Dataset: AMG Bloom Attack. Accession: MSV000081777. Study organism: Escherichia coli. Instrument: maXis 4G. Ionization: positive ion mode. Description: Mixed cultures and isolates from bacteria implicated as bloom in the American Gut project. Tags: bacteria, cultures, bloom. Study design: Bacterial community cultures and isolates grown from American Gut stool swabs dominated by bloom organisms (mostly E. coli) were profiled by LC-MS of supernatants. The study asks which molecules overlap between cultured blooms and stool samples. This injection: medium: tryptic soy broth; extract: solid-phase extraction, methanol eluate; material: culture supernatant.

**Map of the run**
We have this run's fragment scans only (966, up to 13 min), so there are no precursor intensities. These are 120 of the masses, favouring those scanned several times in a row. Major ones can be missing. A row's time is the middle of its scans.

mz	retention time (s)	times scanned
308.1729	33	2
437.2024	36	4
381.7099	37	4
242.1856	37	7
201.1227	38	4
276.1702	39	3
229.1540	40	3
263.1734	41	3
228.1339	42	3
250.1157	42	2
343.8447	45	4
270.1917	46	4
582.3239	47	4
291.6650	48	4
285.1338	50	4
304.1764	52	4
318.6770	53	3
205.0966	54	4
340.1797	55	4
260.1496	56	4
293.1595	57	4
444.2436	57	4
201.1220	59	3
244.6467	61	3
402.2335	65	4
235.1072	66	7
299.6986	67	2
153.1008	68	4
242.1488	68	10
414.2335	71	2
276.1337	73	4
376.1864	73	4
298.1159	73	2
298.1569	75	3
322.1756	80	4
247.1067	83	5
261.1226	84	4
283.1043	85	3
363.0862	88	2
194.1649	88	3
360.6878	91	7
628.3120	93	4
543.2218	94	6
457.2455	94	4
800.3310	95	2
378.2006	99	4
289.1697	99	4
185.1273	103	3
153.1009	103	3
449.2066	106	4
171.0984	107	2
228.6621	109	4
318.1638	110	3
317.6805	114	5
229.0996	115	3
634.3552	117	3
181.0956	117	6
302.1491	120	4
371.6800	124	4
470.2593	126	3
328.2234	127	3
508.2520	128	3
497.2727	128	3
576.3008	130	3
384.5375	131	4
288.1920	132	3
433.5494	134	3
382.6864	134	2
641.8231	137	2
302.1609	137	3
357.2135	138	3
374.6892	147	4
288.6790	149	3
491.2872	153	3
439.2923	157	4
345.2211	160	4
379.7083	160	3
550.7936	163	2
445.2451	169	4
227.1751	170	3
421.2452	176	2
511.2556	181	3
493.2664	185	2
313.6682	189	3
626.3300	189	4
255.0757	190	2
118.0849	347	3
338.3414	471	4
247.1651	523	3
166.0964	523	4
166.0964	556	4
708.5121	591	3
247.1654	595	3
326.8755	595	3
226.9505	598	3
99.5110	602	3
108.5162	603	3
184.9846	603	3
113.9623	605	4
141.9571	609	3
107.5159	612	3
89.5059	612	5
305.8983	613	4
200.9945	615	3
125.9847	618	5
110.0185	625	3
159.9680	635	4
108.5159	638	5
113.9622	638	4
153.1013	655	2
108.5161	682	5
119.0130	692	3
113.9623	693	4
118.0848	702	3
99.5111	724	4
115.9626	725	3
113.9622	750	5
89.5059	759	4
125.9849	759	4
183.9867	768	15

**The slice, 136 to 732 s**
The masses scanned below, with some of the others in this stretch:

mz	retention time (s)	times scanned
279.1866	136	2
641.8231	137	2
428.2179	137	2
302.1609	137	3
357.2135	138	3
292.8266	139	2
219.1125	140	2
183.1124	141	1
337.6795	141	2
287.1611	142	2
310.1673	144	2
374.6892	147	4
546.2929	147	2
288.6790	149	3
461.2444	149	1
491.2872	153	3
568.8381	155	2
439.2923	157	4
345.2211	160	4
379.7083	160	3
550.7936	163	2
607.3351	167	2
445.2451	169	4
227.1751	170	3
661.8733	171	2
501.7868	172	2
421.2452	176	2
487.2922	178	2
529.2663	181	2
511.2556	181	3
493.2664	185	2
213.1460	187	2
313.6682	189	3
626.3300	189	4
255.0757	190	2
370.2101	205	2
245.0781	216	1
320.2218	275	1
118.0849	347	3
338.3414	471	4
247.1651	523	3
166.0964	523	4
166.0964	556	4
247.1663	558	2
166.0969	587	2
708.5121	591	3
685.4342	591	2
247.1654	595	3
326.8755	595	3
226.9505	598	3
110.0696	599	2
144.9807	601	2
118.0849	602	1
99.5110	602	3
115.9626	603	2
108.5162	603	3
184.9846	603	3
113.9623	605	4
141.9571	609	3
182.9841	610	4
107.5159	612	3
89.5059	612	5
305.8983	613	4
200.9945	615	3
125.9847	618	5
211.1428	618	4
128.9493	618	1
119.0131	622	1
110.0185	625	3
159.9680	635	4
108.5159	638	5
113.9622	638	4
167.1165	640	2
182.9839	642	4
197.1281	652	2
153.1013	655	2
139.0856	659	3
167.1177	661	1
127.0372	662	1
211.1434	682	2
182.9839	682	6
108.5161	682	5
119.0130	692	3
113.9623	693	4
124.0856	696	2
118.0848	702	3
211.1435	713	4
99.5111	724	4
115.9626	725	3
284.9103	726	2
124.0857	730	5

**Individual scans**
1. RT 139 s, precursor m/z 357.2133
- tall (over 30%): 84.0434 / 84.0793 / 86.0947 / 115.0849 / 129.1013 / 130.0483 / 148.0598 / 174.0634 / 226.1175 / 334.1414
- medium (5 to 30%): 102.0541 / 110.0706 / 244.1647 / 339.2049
Likely formula C16H28N4O5 ([M+H]+, ion C16H29N4O5+). (p = 0.92).
Peaks: 84.0434 C4H6NO+ | 84.0793 C5H10N+ | 86.0947 C5H12N+ | 102.0541 C4H8NO2+ | 110.0706 C5H8N3+ | 115.0849 C5H11N2O+ | 129.1013 C6H13N2O+ | 148.0598 C5H10NO4+ | 226.1175 C10H16N3O3+ | 244.1647 C11H22N3O3+ | 339.2049 C16H27N4O4+ loss of H2O

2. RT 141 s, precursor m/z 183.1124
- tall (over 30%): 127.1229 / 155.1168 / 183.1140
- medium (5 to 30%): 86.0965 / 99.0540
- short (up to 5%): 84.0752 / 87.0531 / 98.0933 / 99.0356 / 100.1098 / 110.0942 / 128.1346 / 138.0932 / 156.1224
The ion is C9H15N2O2+. (p = 0.99).
Peaks: 86.0965 C5H12N+ loss of C4H3NO2 | 99.0540 C4H7N2O+ loss of C5H8O | 127.1229 C7H15N2+ loss of C2O2 | 155.1168 C8H15N2O+ loss of CO | 183.1140 precursor

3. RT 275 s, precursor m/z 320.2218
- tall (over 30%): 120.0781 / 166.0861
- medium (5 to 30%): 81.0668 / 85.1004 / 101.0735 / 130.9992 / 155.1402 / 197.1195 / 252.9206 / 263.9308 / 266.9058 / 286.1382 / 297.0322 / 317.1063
Likely formula C19H29NO3 ([M+H]+, ion C19H30NO3+). (p = 0.95). Class: Carboxylic acids and derivatives.
Chance of each structure for C19H29NO3 [M+H]+: Phe-C10:0, CCCCCCCCCC(=O)NC(Cc1ccccc1)C(=O)O: 14% | 2-(3,7-dimethyloctanoylamino)-3-phenylpropanoic acid, CC(C)CCCC(C)CC(=O)NC(Cc1ccccc1)C(=O)O: 4% | none of these: 82%
Peaks: 85.1004 C6H13+ | 166.0861 C9H12NO2+

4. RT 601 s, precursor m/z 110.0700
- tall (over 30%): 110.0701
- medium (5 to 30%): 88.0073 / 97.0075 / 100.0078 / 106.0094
The ion is C5H8N3+. A better scan would help confirm this.

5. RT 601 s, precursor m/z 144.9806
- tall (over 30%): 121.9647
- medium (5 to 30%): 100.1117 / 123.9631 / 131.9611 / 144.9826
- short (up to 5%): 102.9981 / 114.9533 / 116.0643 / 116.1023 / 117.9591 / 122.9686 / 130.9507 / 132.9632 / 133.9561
Reads as inorganic or metal-containing ion. (p = 0.80)

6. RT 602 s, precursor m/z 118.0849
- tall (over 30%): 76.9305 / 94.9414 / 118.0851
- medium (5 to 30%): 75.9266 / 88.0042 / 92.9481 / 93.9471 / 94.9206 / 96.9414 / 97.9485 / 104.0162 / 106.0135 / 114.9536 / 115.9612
Ion formula probably C5H12NO2+. Much of the strong signal is not assigned to this ion.

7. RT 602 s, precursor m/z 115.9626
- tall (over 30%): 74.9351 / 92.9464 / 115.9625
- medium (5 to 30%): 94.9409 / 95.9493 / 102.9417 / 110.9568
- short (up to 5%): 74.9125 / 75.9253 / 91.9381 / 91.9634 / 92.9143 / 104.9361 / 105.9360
Reads as inorganic or metal-containing ion. A better scan would help confirm this. (p = 0.76)

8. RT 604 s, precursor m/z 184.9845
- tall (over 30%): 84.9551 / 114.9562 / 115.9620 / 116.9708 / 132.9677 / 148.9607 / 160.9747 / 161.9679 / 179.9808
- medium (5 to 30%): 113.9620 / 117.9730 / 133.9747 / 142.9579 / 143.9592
Reads as inorganic or metal-containing ion. A better scan would help confirm this. (p = 0.78)

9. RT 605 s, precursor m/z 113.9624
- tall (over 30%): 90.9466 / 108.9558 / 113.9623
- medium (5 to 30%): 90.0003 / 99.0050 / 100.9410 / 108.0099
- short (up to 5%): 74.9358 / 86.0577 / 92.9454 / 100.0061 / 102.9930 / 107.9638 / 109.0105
Reads as inorganic or metal-containing ion. (p = 0.80)

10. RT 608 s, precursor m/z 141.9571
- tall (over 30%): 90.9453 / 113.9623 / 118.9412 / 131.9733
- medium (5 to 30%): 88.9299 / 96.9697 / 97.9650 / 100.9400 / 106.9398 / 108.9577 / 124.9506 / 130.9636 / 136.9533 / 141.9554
Reads as inorganic or metal-containing ion. (p = 0.80)

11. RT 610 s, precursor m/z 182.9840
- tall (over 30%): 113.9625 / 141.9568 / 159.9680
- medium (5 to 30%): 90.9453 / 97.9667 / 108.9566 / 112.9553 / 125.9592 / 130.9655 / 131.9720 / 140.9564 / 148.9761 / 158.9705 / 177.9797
Reads as inorganic or metal-containing ion. (p = 0.80)

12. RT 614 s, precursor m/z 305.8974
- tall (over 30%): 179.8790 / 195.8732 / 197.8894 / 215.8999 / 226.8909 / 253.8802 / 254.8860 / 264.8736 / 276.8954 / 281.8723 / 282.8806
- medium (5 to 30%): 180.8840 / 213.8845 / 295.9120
Reads as inorganic or metal-containing ion. (p = 0.80)

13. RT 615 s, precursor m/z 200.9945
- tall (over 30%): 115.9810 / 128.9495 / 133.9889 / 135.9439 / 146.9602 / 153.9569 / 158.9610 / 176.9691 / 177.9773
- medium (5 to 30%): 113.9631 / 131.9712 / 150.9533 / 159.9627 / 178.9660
Reads as inorganic or metal-containing ion. (p = 0.80)

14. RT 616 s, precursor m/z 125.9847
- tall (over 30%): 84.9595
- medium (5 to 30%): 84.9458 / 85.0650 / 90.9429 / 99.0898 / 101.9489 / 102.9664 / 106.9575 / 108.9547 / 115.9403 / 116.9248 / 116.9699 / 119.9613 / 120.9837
Reads as inorganic or metal-containing ion. A better scan would help confirm this. (p = 0.57)

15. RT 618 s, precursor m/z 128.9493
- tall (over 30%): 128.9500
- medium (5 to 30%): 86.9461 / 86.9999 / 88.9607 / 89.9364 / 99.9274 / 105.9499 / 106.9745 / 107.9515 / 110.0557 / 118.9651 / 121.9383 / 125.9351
Ion formula probably C2H3Cl2O2+. A better scan would help confirm this.

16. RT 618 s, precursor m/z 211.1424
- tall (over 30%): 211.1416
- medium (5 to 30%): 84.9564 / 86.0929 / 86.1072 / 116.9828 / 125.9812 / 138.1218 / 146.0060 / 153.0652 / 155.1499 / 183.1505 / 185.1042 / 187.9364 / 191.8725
Ion formula probably C11H19N2O2+. A better scan would help confirm this.

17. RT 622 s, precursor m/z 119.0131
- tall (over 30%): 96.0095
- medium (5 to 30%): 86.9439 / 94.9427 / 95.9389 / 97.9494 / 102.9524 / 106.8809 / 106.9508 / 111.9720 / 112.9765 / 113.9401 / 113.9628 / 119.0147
Reads as inorganic or metal-containing ion. A better scan would help confirm this. (p = 0.65)

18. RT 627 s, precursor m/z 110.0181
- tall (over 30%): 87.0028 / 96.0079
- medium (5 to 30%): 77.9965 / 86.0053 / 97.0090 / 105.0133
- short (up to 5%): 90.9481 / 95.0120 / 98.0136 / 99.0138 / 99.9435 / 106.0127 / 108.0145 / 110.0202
Reads as inorganic or metal-containing ion. (p = 0.81)

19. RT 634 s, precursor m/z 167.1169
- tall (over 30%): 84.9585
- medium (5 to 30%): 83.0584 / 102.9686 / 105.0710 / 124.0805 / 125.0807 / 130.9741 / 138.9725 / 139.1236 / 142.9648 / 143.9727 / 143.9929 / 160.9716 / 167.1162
Ion formula probably C9H15N2O+. A better scan would help confirm this. Much of the strong signal is not assigned to this ion.

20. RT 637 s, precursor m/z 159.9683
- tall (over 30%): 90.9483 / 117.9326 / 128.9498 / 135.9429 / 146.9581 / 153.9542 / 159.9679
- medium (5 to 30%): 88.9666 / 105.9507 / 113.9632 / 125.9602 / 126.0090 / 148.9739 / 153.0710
Reads as inorganic or metal-containing ion. (p = 0.80)

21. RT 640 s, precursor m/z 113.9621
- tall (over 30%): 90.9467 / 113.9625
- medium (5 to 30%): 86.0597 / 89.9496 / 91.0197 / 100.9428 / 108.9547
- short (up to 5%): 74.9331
Reads as iron adduct ion (FeC2H4NO+). A better scan would help confirm this. (p = 0.89)

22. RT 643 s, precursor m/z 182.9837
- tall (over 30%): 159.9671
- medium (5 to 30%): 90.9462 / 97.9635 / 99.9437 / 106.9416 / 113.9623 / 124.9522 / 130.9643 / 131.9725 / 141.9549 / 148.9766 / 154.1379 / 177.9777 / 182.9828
Reads as inorganic or metal-containing ion. (p = 0.80)

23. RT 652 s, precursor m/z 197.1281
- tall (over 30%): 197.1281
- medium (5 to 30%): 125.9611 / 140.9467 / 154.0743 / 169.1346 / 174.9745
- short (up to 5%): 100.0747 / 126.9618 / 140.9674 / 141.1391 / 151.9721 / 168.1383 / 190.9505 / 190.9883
Ion formula probably C10H17N2O2+.

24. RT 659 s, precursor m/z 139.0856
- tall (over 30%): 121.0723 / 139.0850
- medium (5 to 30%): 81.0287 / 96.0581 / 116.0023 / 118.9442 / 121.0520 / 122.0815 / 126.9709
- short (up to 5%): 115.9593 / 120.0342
The ion is C7H11N2O+. A better scan would help confirm this.

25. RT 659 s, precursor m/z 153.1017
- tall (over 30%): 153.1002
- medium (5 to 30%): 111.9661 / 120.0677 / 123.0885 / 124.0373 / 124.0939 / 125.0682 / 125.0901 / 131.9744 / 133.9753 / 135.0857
Ion formula probably C8H13N2O+. A better scan would help confirm this.

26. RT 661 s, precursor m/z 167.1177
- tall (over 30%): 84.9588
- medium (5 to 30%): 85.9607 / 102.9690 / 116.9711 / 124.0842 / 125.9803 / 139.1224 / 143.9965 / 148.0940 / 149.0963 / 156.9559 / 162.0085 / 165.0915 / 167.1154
Ion formula probably C9H15N2O+. A better scan would help confirm this. Much of the strong signal is not assigned to this ion.

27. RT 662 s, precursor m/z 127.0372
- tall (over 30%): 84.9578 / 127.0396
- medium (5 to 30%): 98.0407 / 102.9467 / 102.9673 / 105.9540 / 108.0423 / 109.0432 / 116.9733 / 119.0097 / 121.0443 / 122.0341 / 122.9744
Reads as inorganic or metal-containing ion. A better scan would help confirm this. (p = 0.50)

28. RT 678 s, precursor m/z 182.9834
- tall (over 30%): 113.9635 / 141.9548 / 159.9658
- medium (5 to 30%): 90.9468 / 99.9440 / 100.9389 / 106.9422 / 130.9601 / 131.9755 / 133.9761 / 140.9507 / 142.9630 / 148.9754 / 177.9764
Reads as inorganic or metal-containing ion. A better scan would help confirm this. (p = 0.77)

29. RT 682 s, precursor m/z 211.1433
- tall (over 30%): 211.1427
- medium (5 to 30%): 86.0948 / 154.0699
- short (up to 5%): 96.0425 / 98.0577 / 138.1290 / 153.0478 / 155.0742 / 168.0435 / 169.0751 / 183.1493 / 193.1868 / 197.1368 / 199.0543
Tentatively Cyclo(proline-leucine), CC(C)CC1NC(=O)C2CCCN2C1=O or a related isomer (C11H18N2O2, [M+H]+).

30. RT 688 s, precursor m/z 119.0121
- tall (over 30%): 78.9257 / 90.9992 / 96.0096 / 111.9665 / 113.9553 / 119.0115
Reads as inorganic or metal-containing ion. A better scan would help confirm this. (p = 0.71)

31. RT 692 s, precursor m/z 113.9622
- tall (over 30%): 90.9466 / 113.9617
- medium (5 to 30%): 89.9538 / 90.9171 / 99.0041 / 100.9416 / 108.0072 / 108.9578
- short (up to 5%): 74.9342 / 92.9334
Reads as iron adduct ion (FeC2H4NO+). A better scan would help confirm this. (p = 0.78)

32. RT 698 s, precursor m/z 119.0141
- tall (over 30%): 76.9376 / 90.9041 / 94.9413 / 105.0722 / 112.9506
Reads as inorganic or metal-containing ion. A better scan would help confirm this. (p = 0.75)

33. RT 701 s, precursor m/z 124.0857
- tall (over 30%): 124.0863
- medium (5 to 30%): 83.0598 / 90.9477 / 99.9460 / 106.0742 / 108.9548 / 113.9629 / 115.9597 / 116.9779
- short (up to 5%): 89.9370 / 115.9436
The ion is C6H10N3+. A better scan would help confirm this.

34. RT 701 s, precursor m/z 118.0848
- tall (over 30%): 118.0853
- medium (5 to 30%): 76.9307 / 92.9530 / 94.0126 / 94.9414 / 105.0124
Reads as inorganic or metal-containing ion. A better scan would help confirm this. (p = 0.77)

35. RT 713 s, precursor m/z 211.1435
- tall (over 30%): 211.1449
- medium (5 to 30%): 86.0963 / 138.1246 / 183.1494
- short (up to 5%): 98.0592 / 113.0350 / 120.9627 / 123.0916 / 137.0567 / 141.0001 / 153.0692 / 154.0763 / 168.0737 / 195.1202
Likely formula C11H18N2O2 ([M+H]+, ion C11H19N2O2+). (p = 0.80). Class: Carboxylic acids and derivatives.
Chance of each structure for C11H18N2O2 [M+H]+: Cyclo(proline-leucine), CC(C)CC1NC(=O)C2CCCN2C1=O: 43% | CCCCC1NC(=O)C2CCCN2C1=O: 7% | none of these: 50%
Peaks: 86.0963 C5H12N+ | 98.0592 C5H8NO+ | 113.0350 C4H5N2O2+ loss of C7H14 | 123.0916 C7H11N2+ loss of C4H8O2 | 183.1494 C10H19N2O+ loss of CO | 211.1449 precursor

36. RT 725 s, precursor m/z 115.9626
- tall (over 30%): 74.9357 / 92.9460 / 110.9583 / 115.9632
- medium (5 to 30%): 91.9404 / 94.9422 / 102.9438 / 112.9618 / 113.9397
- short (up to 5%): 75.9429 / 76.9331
Reads as inorganic or metal-containing ion. (p = 0.80)

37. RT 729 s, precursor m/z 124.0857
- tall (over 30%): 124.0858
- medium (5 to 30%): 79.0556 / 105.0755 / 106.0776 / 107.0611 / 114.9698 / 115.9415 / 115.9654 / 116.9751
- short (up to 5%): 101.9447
Ion formula probably C6H10N3+. A better scan would help confirm this.

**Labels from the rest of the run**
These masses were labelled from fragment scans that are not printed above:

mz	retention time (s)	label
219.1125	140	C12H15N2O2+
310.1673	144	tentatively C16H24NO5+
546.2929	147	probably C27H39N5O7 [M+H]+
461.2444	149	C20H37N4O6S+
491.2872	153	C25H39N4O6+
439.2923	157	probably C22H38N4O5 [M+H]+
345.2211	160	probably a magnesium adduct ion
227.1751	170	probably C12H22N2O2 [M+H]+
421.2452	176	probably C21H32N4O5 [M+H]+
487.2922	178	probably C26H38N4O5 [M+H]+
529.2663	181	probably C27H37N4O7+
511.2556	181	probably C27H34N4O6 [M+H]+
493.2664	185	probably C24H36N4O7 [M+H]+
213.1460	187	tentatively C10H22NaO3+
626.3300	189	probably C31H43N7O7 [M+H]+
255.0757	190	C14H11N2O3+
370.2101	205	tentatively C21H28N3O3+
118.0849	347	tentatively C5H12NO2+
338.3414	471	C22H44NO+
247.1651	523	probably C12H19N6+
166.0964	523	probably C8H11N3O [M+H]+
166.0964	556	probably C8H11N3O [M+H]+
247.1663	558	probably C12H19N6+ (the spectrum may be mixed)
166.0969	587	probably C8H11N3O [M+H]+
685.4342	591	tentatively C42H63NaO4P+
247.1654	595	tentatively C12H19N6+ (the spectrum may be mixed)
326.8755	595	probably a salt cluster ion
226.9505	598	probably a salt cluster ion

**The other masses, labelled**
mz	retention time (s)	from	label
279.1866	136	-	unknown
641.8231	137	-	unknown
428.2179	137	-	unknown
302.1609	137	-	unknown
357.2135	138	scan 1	probably C16H28N4O5 [M+H]+
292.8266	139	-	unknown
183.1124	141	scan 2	C9H15N2O2+
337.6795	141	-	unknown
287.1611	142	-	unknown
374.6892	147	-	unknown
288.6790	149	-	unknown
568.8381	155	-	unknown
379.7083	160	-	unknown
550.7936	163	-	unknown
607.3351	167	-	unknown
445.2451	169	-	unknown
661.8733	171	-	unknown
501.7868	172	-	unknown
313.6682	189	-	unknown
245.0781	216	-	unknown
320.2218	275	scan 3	probably C19H29NO3 [M+H]+
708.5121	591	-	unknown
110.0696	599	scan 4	probably C5H8N3+
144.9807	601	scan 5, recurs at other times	probably an inorganic or metal-containing ion (perhaps background, or a peak's tail)
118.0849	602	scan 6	tentatively C5H12NO2+ (the spectrum may be mixed)
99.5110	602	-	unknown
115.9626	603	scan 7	probably an inorganic or metal-containing ion
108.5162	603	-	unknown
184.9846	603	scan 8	probably an inorganic or metal-containing ion
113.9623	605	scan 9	probably an inorganic or metal-containing ion
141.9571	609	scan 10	probably an inorganic or metal-containing ion
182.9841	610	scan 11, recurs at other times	probably an inorganic or metal-containing ion (perhaps background, or a peak's tail)
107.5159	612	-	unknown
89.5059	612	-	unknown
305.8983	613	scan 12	probably an inorganic or metal-containing ion
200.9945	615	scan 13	probably an inorganic or metal-containing ion
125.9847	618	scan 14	probably an inorganic or metal-containing ion
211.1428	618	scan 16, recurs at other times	tentatively C11H19N2O2+ (perhaps background, or a peak's tail)
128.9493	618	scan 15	tentatively C2H3Cl2O2+
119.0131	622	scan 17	probably an inorganic or metal-containing ion
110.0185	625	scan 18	probably an inorganic or metal-containing ion
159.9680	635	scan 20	probably an inorganic or metal-containing ion
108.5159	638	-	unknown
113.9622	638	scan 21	probably an iron adduct ion
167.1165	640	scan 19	tentatively C9H15N2O+ (the spectrum may be mixed)
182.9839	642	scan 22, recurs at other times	probably an inorganic or metal-containing ion (perhaps background, or a peak's tail)
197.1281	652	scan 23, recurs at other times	tentatively C10H17N2O2+ (perhaps background, or a peak's tail)
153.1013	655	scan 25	tentatively C8H13N2O+
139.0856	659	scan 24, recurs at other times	probably C7H11N2O+ (perhaps background, or a peak's tail)
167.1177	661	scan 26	tentatively C9H15N2O+ (the spectrum may be mixed)
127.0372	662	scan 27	probably an inorganic or metal-containing ion
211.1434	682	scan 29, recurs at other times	tentatively Cyclo(proline-leucine) or an isomer, C11H18N2O2 [M+H]+ (perhaps background, or a peak's tail)
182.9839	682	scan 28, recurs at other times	probably an inorganic or metal-containing ion (perhaps background, or a peak's tail)
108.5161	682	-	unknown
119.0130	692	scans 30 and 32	probably an inorganic or metal-containing ion
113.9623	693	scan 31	probably an iron adduct ion
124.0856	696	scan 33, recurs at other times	probably C6H10N3+ (perhaps background, or a peak's tail)
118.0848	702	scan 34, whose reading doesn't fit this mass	unknown
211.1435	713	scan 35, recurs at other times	probably C11H18N2O2 [M+H]+ (perhaps background, or a peak's tail)
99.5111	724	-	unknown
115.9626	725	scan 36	probably an inorganic or metal-containing ion
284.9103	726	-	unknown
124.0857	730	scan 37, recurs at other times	tentatively C6H10N3+ (perhaps background, or a peak's tail)